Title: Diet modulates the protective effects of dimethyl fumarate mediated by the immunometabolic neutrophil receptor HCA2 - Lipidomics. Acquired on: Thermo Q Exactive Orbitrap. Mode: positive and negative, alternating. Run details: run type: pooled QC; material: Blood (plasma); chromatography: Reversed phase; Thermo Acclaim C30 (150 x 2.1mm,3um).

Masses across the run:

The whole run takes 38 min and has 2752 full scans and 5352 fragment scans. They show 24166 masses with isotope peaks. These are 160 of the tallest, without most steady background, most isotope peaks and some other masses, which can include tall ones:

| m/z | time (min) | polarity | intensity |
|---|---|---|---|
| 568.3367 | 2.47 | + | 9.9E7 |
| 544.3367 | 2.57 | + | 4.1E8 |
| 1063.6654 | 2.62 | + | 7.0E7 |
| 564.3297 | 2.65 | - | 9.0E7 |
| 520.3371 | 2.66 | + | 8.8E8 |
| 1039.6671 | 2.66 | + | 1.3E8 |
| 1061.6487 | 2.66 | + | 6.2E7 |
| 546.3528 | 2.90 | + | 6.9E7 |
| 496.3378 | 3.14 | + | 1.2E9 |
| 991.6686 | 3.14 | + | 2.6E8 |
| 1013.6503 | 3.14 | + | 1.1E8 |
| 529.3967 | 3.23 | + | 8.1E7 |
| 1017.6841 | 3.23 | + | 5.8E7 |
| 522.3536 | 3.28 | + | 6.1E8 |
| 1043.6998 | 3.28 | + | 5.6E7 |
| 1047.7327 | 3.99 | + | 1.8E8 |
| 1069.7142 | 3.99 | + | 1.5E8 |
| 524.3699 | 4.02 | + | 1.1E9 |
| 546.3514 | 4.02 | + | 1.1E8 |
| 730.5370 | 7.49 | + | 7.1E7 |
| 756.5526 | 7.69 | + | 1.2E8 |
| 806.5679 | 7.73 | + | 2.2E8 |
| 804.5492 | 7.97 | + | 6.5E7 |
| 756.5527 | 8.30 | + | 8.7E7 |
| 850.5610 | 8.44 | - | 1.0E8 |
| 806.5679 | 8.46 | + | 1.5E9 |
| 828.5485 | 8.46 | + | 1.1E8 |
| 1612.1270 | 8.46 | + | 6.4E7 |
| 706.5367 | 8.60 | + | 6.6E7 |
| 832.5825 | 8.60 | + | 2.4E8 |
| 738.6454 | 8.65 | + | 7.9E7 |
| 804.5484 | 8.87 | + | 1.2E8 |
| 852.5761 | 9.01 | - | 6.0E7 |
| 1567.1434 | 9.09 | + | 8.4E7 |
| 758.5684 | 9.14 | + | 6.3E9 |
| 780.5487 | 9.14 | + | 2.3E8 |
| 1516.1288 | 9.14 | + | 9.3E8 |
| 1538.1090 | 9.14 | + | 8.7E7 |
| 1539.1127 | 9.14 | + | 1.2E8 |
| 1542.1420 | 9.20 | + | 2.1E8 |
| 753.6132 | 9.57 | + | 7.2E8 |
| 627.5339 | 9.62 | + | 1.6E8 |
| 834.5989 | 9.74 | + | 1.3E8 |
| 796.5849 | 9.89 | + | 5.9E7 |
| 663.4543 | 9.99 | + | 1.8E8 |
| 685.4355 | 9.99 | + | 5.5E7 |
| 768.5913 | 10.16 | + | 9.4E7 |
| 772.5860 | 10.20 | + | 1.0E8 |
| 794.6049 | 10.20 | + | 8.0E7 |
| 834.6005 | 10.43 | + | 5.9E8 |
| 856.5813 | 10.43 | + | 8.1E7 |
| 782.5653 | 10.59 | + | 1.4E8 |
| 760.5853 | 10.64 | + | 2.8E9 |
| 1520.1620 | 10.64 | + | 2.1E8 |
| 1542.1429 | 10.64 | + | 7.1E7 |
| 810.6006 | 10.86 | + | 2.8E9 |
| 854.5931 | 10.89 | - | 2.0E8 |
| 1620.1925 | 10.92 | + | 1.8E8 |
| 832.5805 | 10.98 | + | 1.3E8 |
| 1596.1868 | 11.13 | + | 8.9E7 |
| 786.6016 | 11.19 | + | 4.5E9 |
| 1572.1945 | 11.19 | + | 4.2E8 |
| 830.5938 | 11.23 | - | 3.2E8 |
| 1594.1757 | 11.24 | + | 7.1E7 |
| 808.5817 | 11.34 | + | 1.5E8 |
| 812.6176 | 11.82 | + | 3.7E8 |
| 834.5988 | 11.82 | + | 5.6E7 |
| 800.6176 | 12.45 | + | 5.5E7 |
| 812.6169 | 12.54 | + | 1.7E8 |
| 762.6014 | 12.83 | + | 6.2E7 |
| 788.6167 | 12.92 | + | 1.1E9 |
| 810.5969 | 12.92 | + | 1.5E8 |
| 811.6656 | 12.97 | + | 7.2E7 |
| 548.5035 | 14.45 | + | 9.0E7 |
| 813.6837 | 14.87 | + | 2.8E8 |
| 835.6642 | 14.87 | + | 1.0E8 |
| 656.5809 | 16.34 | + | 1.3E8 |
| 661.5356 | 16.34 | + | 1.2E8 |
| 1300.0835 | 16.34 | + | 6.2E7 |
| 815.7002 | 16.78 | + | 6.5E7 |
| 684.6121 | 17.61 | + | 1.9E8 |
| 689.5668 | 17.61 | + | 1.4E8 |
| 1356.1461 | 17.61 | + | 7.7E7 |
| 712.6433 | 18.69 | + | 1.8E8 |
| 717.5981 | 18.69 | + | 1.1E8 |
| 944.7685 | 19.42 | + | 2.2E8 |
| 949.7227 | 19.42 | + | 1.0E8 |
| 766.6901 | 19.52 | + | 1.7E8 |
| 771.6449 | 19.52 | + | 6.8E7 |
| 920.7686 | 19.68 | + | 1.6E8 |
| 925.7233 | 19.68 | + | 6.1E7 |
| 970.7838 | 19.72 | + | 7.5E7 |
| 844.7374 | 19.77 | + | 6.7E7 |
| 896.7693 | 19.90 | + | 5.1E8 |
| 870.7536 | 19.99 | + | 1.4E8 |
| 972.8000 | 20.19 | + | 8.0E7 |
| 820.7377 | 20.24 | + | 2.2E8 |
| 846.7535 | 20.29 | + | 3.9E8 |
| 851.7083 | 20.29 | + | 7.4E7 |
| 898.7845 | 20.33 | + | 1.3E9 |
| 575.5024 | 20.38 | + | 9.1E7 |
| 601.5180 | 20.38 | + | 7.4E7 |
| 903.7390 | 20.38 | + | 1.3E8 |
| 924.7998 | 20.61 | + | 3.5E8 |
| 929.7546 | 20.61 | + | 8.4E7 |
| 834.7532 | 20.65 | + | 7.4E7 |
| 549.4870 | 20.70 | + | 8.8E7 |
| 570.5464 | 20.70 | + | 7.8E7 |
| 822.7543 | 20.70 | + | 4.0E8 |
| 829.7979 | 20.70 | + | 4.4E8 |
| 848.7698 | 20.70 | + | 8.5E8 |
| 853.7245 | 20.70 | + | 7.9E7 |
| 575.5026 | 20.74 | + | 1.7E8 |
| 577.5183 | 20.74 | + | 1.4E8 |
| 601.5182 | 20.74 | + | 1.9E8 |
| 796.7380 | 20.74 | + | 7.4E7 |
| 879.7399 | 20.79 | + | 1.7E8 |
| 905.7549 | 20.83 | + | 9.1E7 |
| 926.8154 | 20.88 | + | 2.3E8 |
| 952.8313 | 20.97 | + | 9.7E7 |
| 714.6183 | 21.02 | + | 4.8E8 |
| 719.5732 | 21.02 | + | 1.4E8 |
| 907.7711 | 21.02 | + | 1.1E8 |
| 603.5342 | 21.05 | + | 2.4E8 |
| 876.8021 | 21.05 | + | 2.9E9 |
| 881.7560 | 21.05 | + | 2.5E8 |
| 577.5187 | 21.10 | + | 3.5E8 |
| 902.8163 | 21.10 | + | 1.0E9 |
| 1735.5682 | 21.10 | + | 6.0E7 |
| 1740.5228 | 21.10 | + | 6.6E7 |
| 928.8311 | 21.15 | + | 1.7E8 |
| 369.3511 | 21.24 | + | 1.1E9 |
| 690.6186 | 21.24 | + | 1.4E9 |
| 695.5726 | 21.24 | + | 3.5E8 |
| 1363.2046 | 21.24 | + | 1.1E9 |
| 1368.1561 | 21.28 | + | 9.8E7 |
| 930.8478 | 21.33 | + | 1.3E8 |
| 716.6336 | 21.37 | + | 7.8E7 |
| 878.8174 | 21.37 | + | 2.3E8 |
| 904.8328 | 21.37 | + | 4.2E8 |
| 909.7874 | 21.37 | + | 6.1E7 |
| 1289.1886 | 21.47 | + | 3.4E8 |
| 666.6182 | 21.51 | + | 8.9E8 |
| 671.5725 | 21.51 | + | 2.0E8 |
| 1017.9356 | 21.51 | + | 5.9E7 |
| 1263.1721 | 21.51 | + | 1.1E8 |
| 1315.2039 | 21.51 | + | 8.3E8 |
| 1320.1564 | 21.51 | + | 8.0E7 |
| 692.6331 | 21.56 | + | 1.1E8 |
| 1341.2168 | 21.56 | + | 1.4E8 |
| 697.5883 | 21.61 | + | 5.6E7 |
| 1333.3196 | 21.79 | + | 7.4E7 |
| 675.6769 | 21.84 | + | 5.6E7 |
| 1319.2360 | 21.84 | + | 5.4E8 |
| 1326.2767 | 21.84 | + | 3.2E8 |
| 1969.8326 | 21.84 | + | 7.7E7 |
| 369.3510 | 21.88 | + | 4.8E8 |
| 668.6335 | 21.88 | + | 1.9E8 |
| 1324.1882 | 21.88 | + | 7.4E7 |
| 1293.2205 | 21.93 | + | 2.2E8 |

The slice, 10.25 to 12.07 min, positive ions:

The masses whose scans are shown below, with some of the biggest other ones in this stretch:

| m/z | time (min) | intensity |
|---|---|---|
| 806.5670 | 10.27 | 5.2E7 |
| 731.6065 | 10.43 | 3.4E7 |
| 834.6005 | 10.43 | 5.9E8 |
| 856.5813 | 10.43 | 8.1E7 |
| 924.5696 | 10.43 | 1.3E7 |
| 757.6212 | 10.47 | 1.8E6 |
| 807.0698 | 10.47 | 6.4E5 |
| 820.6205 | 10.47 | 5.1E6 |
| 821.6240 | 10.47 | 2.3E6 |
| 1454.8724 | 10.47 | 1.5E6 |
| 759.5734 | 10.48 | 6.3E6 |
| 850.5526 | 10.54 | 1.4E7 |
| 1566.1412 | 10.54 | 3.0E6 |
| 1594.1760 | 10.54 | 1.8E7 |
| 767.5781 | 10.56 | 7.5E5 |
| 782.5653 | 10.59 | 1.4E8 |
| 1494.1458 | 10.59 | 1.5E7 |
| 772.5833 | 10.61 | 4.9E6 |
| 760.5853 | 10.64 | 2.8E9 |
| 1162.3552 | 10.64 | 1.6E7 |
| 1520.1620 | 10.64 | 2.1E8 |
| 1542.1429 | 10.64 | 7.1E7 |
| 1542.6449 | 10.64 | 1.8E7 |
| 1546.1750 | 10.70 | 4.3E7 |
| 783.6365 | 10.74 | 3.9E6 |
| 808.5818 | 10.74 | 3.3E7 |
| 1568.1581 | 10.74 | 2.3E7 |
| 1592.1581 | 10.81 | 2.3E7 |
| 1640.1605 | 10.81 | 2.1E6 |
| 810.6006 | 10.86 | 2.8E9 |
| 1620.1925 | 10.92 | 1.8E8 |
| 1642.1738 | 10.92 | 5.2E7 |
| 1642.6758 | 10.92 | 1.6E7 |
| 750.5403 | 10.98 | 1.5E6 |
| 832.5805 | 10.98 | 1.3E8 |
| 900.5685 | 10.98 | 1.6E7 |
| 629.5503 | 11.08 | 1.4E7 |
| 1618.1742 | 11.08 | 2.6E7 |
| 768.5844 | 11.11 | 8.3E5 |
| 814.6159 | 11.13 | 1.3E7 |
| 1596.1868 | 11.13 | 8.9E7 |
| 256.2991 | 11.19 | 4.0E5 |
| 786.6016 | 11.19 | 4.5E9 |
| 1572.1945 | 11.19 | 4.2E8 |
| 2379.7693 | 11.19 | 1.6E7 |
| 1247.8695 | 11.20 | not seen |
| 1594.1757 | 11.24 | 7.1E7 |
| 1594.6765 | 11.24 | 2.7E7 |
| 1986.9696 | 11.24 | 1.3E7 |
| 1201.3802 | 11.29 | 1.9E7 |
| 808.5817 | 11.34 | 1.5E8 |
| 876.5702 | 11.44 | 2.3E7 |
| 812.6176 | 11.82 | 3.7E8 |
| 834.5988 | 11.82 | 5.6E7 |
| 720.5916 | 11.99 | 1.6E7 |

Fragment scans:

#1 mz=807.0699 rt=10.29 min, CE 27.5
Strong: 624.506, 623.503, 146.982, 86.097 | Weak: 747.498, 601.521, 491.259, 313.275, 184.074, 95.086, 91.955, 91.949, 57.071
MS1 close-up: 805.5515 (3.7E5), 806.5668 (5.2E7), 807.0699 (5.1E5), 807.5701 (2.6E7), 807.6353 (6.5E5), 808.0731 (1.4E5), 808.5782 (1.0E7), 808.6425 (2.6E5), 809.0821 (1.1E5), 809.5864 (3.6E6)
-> By mass alone: 95.086 C7H11+, 86.097 C5H12N+. Formula: undetermined. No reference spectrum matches.

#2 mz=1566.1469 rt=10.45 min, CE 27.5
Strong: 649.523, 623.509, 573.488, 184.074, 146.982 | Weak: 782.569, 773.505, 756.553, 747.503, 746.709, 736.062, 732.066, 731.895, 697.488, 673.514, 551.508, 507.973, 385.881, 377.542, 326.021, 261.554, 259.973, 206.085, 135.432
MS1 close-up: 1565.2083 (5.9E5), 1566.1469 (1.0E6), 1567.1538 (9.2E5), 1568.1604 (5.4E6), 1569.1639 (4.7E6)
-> Tentative composition C86H164N2NaO16P2+. This ion alone may not settle the call. Much of the strong signal is not assigned to this ion.

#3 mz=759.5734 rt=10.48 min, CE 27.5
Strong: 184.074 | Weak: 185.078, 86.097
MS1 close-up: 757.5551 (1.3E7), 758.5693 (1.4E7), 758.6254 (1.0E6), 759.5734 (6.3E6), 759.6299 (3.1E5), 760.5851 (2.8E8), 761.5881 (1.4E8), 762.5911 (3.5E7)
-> Likely the lipid PC 34:2 (C42H80NO8P, [M+H]+). The selected precursor is its M+1 isotope peak.

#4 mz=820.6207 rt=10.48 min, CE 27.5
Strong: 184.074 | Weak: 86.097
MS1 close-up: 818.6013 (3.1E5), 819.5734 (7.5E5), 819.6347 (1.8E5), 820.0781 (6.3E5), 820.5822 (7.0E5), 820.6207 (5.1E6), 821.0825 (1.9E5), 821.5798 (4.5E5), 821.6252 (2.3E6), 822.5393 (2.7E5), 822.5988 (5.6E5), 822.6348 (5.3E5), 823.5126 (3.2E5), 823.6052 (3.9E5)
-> Likely formula C48H86NO7P ([M+H]+, ion C48H87NO7P+). Class: Glycerophospholipids.
Peaks:
- 86.097: C5H12N+
- 184.074: C5H15NO4P+

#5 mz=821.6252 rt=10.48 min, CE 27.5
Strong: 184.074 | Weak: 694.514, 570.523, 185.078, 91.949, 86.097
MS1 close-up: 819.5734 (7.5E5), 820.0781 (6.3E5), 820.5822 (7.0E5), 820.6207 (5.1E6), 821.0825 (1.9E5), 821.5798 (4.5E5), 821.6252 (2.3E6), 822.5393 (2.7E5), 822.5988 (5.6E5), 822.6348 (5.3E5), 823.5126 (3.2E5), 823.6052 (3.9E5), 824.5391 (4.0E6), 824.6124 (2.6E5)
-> Likely the lipid PC O-40:6 (C48H86NO7P, [M+H]+). The selected precursor is its M+1 isotope peak.

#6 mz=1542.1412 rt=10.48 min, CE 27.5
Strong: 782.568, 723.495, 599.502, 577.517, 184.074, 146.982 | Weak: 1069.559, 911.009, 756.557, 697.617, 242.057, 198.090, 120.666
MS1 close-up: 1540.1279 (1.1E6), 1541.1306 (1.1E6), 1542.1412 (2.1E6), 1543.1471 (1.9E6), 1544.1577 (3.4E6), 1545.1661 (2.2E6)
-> The ion is C84H164N2NaO16P2+. This ion alone may not settle the call. Much of the strong signal is not assigned to this ion.

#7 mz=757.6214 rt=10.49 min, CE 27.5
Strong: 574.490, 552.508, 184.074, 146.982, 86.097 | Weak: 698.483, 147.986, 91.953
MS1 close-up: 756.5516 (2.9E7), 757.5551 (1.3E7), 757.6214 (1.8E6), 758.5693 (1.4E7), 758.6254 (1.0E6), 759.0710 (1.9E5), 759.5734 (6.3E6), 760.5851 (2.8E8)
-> The ion is C43H86N2O6P+. The spectrum may be mixed.

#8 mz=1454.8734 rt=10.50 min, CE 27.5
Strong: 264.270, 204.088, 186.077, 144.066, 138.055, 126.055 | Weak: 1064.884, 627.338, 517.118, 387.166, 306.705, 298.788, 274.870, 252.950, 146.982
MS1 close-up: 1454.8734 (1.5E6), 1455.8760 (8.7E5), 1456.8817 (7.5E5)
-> Likely formula C71H127N3O27 ([M+H]+, ion C71H128N3O27+). Class: Sphingolipids.
Peaks:
- 126.055: C6H8NO2+
- 138.055: C7H8NO2+
- 144.066: C6H10NO3+
- 186.077: C8H12NO4+
- 204.088: C8H14NO5+
- 264.270: C18H34N+
- 387.166: C18H27O9+

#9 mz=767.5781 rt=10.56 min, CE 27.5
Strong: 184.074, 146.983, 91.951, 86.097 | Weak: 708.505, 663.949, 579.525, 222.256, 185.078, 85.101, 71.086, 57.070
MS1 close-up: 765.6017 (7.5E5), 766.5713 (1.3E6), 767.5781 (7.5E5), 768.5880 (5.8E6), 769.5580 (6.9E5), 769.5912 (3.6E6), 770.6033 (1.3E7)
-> The ion is C44H81NO7P+. Class: Glycerophospholipids. The selected precursor is its M+1 isotope peak.

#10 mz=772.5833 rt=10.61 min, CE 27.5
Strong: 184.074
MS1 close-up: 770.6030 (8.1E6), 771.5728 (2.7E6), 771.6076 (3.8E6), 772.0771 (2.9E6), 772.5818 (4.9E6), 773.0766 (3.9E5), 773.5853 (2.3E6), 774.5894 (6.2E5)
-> The ion is C43H83NO8P+. Class: Glycerophospholipids.
Peaks:
- 184.074: C5H15NO4P+

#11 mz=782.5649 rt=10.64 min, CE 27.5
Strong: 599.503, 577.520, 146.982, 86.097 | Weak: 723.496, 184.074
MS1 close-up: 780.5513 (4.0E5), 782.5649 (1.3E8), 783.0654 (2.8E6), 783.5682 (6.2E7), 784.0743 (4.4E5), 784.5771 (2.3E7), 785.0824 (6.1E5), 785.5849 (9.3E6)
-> [M+Na]+ of PC 34:1, C42H82NO8P.
Peaks:
- 86.097: C5H12N+
- 146.982: C2H5NaO4P+
- 723.496: C39H73NaO8P+ loss of C3H9N

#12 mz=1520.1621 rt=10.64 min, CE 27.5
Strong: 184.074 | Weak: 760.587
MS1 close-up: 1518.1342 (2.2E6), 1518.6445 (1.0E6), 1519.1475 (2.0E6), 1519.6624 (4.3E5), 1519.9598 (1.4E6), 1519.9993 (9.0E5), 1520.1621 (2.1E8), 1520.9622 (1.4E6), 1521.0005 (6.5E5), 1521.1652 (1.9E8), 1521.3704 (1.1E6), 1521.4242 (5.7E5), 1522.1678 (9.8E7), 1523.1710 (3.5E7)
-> Likely the lipid PC 34:1 (C42H82NO8P, [2M+H]+). This ion alone may not settle the call.
Peaks:
- 184.074: C5H15NO4P+

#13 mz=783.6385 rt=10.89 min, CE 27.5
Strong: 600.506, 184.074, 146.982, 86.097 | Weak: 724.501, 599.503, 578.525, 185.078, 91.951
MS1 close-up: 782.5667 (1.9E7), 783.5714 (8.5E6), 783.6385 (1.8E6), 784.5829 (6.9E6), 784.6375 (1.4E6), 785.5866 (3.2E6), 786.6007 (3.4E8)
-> Likely the lipid SM 40:3;O2 (C45H87N2O6P, [M+H]+). This scan alone may not settle the call. The spectrum may be mixed.
Peaks:
- 86.097: C5H12N+
- 184.074: C5H15NO4P+
- 578.525: C33H73NO4P+

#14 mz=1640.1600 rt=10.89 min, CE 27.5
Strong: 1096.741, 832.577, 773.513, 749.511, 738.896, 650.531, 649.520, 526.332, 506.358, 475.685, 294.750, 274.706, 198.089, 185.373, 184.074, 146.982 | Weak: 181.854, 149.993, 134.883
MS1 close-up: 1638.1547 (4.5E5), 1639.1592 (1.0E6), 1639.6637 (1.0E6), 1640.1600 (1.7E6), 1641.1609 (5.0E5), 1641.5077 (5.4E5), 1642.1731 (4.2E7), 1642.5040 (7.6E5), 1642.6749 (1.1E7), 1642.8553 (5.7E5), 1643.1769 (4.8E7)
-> Tentative composition C94H165N2O16P2+. This ion alone may not settle the call. Much of the strong signal is not assigned to this ion.

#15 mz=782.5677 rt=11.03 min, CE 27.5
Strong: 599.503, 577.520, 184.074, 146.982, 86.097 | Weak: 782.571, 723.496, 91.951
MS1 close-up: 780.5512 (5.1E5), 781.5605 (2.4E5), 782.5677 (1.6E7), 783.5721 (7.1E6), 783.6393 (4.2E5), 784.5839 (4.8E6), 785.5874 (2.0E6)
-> [M+Na]+ of PC 34:1, C42H82NO8P.
Peaks:
- 86.097: C5H12N+
- 146.982: C2H5NaO4P+
- 723.496: C39H73NaO8P+ loss of C3H9N
- 782.571: precursor

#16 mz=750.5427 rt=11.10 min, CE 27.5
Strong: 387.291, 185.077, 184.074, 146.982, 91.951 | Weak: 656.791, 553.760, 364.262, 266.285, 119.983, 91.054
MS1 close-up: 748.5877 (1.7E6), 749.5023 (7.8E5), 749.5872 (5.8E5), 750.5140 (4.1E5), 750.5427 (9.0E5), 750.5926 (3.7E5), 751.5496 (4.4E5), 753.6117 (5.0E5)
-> Tentative composition C43H77NO7P+.

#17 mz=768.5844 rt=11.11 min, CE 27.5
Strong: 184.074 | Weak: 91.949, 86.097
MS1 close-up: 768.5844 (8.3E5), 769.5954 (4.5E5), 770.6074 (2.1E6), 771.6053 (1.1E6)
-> Tentatively the lipid PC O-36:4 (C44H82NO7P, [M+H]+).
Peaks:
- 86.097: C5H12N+
- 184.074: C5H15NO4P+

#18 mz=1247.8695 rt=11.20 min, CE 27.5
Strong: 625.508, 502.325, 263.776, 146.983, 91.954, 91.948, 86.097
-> Likely formula C63H111N11O13 ([M+NH4]+, ion C63H115N12O13+). Much of the strong signal is not assigned to this ion.

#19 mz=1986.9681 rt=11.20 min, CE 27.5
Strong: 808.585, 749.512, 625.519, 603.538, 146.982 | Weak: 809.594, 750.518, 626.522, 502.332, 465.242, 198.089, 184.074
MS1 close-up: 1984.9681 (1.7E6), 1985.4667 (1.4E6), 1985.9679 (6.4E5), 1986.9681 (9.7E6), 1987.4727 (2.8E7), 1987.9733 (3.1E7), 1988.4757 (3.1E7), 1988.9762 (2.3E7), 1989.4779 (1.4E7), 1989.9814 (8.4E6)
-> Reads as multiply charged ion. This ion alone may not settle the call.

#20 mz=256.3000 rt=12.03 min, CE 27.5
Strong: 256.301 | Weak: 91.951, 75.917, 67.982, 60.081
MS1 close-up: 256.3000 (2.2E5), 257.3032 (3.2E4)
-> The ion is C17H38N+.

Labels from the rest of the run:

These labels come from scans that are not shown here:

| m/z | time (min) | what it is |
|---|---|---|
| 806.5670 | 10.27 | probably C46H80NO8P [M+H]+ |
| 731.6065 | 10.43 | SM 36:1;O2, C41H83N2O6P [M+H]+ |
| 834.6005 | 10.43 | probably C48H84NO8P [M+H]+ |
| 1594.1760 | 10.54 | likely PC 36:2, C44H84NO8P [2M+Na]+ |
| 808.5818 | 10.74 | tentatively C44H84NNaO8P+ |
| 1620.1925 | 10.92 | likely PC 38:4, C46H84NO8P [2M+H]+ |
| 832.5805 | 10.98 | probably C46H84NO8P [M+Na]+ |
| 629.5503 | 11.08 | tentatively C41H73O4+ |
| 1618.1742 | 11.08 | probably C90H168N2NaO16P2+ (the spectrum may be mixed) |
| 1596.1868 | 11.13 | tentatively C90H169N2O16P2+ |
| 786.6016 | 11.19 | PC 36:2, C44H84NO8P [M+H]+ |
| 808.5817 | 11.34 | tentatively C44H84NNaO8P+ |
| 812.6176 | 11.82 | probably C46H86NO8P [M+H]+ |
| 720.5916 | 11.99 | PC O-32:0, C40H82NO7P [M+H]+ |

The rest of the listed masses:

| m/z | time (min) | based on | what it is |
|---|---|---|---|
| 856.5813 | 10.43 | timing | probably [M+Na]+ of the molecule that gives 834.6005 (C48H84NO8P) |
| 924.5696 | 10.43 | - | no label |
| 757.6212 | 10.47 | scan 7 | probably C43H86N2O6P+ (the spectrum may be mixed) |
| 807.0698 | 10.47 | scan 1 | no label |
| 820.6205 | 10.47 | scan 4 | probably C48H86NO7P [M+H]+ |
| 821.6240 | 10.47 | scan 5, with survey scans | probably an isotope peak of 820.6205 |
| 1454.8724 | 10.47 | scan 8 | probably C71H127N3O27 [M+H]+ |
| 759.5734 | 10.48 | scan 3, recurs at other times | perhaps an isotope peak of C42H81NO8P+ (perhaps background, or a peak's tail) |
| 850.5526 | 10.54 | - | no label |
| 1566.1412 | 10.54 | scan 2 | tentatively C86H164N2NaO16P2+ (the spectrum may be mixed) |
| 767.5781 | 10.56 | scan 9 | perhaps an isotope peak of C44H81NO7P+ |
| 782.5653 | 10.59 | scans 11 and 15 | PC 34:1, C42H82NO8P [M+Na]+ |
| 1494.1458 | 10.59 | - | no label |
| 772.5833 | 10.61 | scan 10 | C43H83NO8P+ |
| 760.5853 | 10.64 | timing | probably [M+H]+ of the molecule that gives 782.5653 (PC 34:1) |
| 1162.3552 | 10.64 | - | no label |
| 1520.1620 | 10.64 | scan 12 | likely PC 34:1, C42H82NO8P [2M+H]+ |
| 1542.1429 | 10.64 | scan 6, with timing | probably [2M+Na]+ of the molecule that gives 782.5653 (PC 34:1) |
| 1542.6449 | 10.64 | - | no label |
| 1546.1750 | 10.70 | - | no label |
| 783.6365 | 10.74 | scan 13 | likely SM 40:3;O2, C45H87N2O6P [M+H]+ (the spectrum may be mixed) |
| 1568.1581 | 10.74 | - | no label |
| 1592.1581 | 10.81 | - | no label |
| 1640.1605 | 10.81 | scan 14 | tentatively C94H165N2O16P2+ (the spectrum may be mixed) |
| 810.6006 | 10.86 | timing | probably [M+H]+ of the molecule that gives 1620.1925 (likely PC 38:4) |
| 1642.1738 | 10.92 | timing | probably [2M+Na]+ of the molecule that gives 1620.1925 (likely PC 38:4) |
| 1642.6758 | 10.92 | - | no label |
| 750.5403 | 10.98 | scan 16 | tentatively C43H77NO7P+ |
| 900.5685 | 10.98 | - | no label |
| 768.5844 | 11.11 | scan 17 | tentatively PC O-36:4, C44H82NO7P [M+H]+ |
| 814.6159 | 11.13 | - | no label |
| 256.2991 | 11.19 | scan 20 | probably C17H38N+ |
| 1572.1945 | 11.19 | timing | probably [2M+H]+ of the molecule that gives 786.6016 (PC 36:2) |
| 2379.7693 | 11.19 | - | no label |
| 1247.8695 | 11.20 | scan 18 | probably C63H111N11O13 [M+NH4]+ (the spectrum may be mixed) (not in the survey scan, so doubtful) |
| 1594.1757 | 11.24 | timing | probably [2M+Na]+ of the molecule that gives 786.6016 (PC 36:2) |
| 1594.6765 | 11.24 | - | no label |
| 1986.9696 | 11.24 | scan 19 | probably a multiply charged ion |
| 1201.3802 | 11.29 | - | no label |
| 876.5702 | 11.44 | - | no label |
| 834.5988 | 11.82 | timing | probably [M+Na]+ of the molecule that gives 812.6176 (C46H86NO8P) |

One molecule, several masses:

- At 10.43 min, 2 masses probably come from one molecule, C48H84NO8P: 834.6005 [M+H]+ and 856.5813 [M+Na]+.
- At 10.59 min, 3 masses probably come from one molecule, PC 34:1 (C42H82NO8P): 782.5653 [M+Na]+, 760.5853 [M+H]+ and 1542.1429 [2M+Na]+.
- At 10.92 min, 3 masses probably come from one molecule, likely PC 38:4 (C46H84NO8P): 1620.1925 [2M+H]+, 810.6006 [M+H]+ and 1642.1738 [2M+Na]+.
- At 11.19 min, 3 masses probably come from one molecule, PC 36:2 (C44H84NO8P): 786.6016 [M+H]+, 1572.1945 [2M+H]+ and 1594.1757 [2M+Na]+.
- At 11.82 min, 2 masses probably come from one molecule, C46H86NO8P: 812.6176 [M+H]+ and 834.5988 [M+Na]+.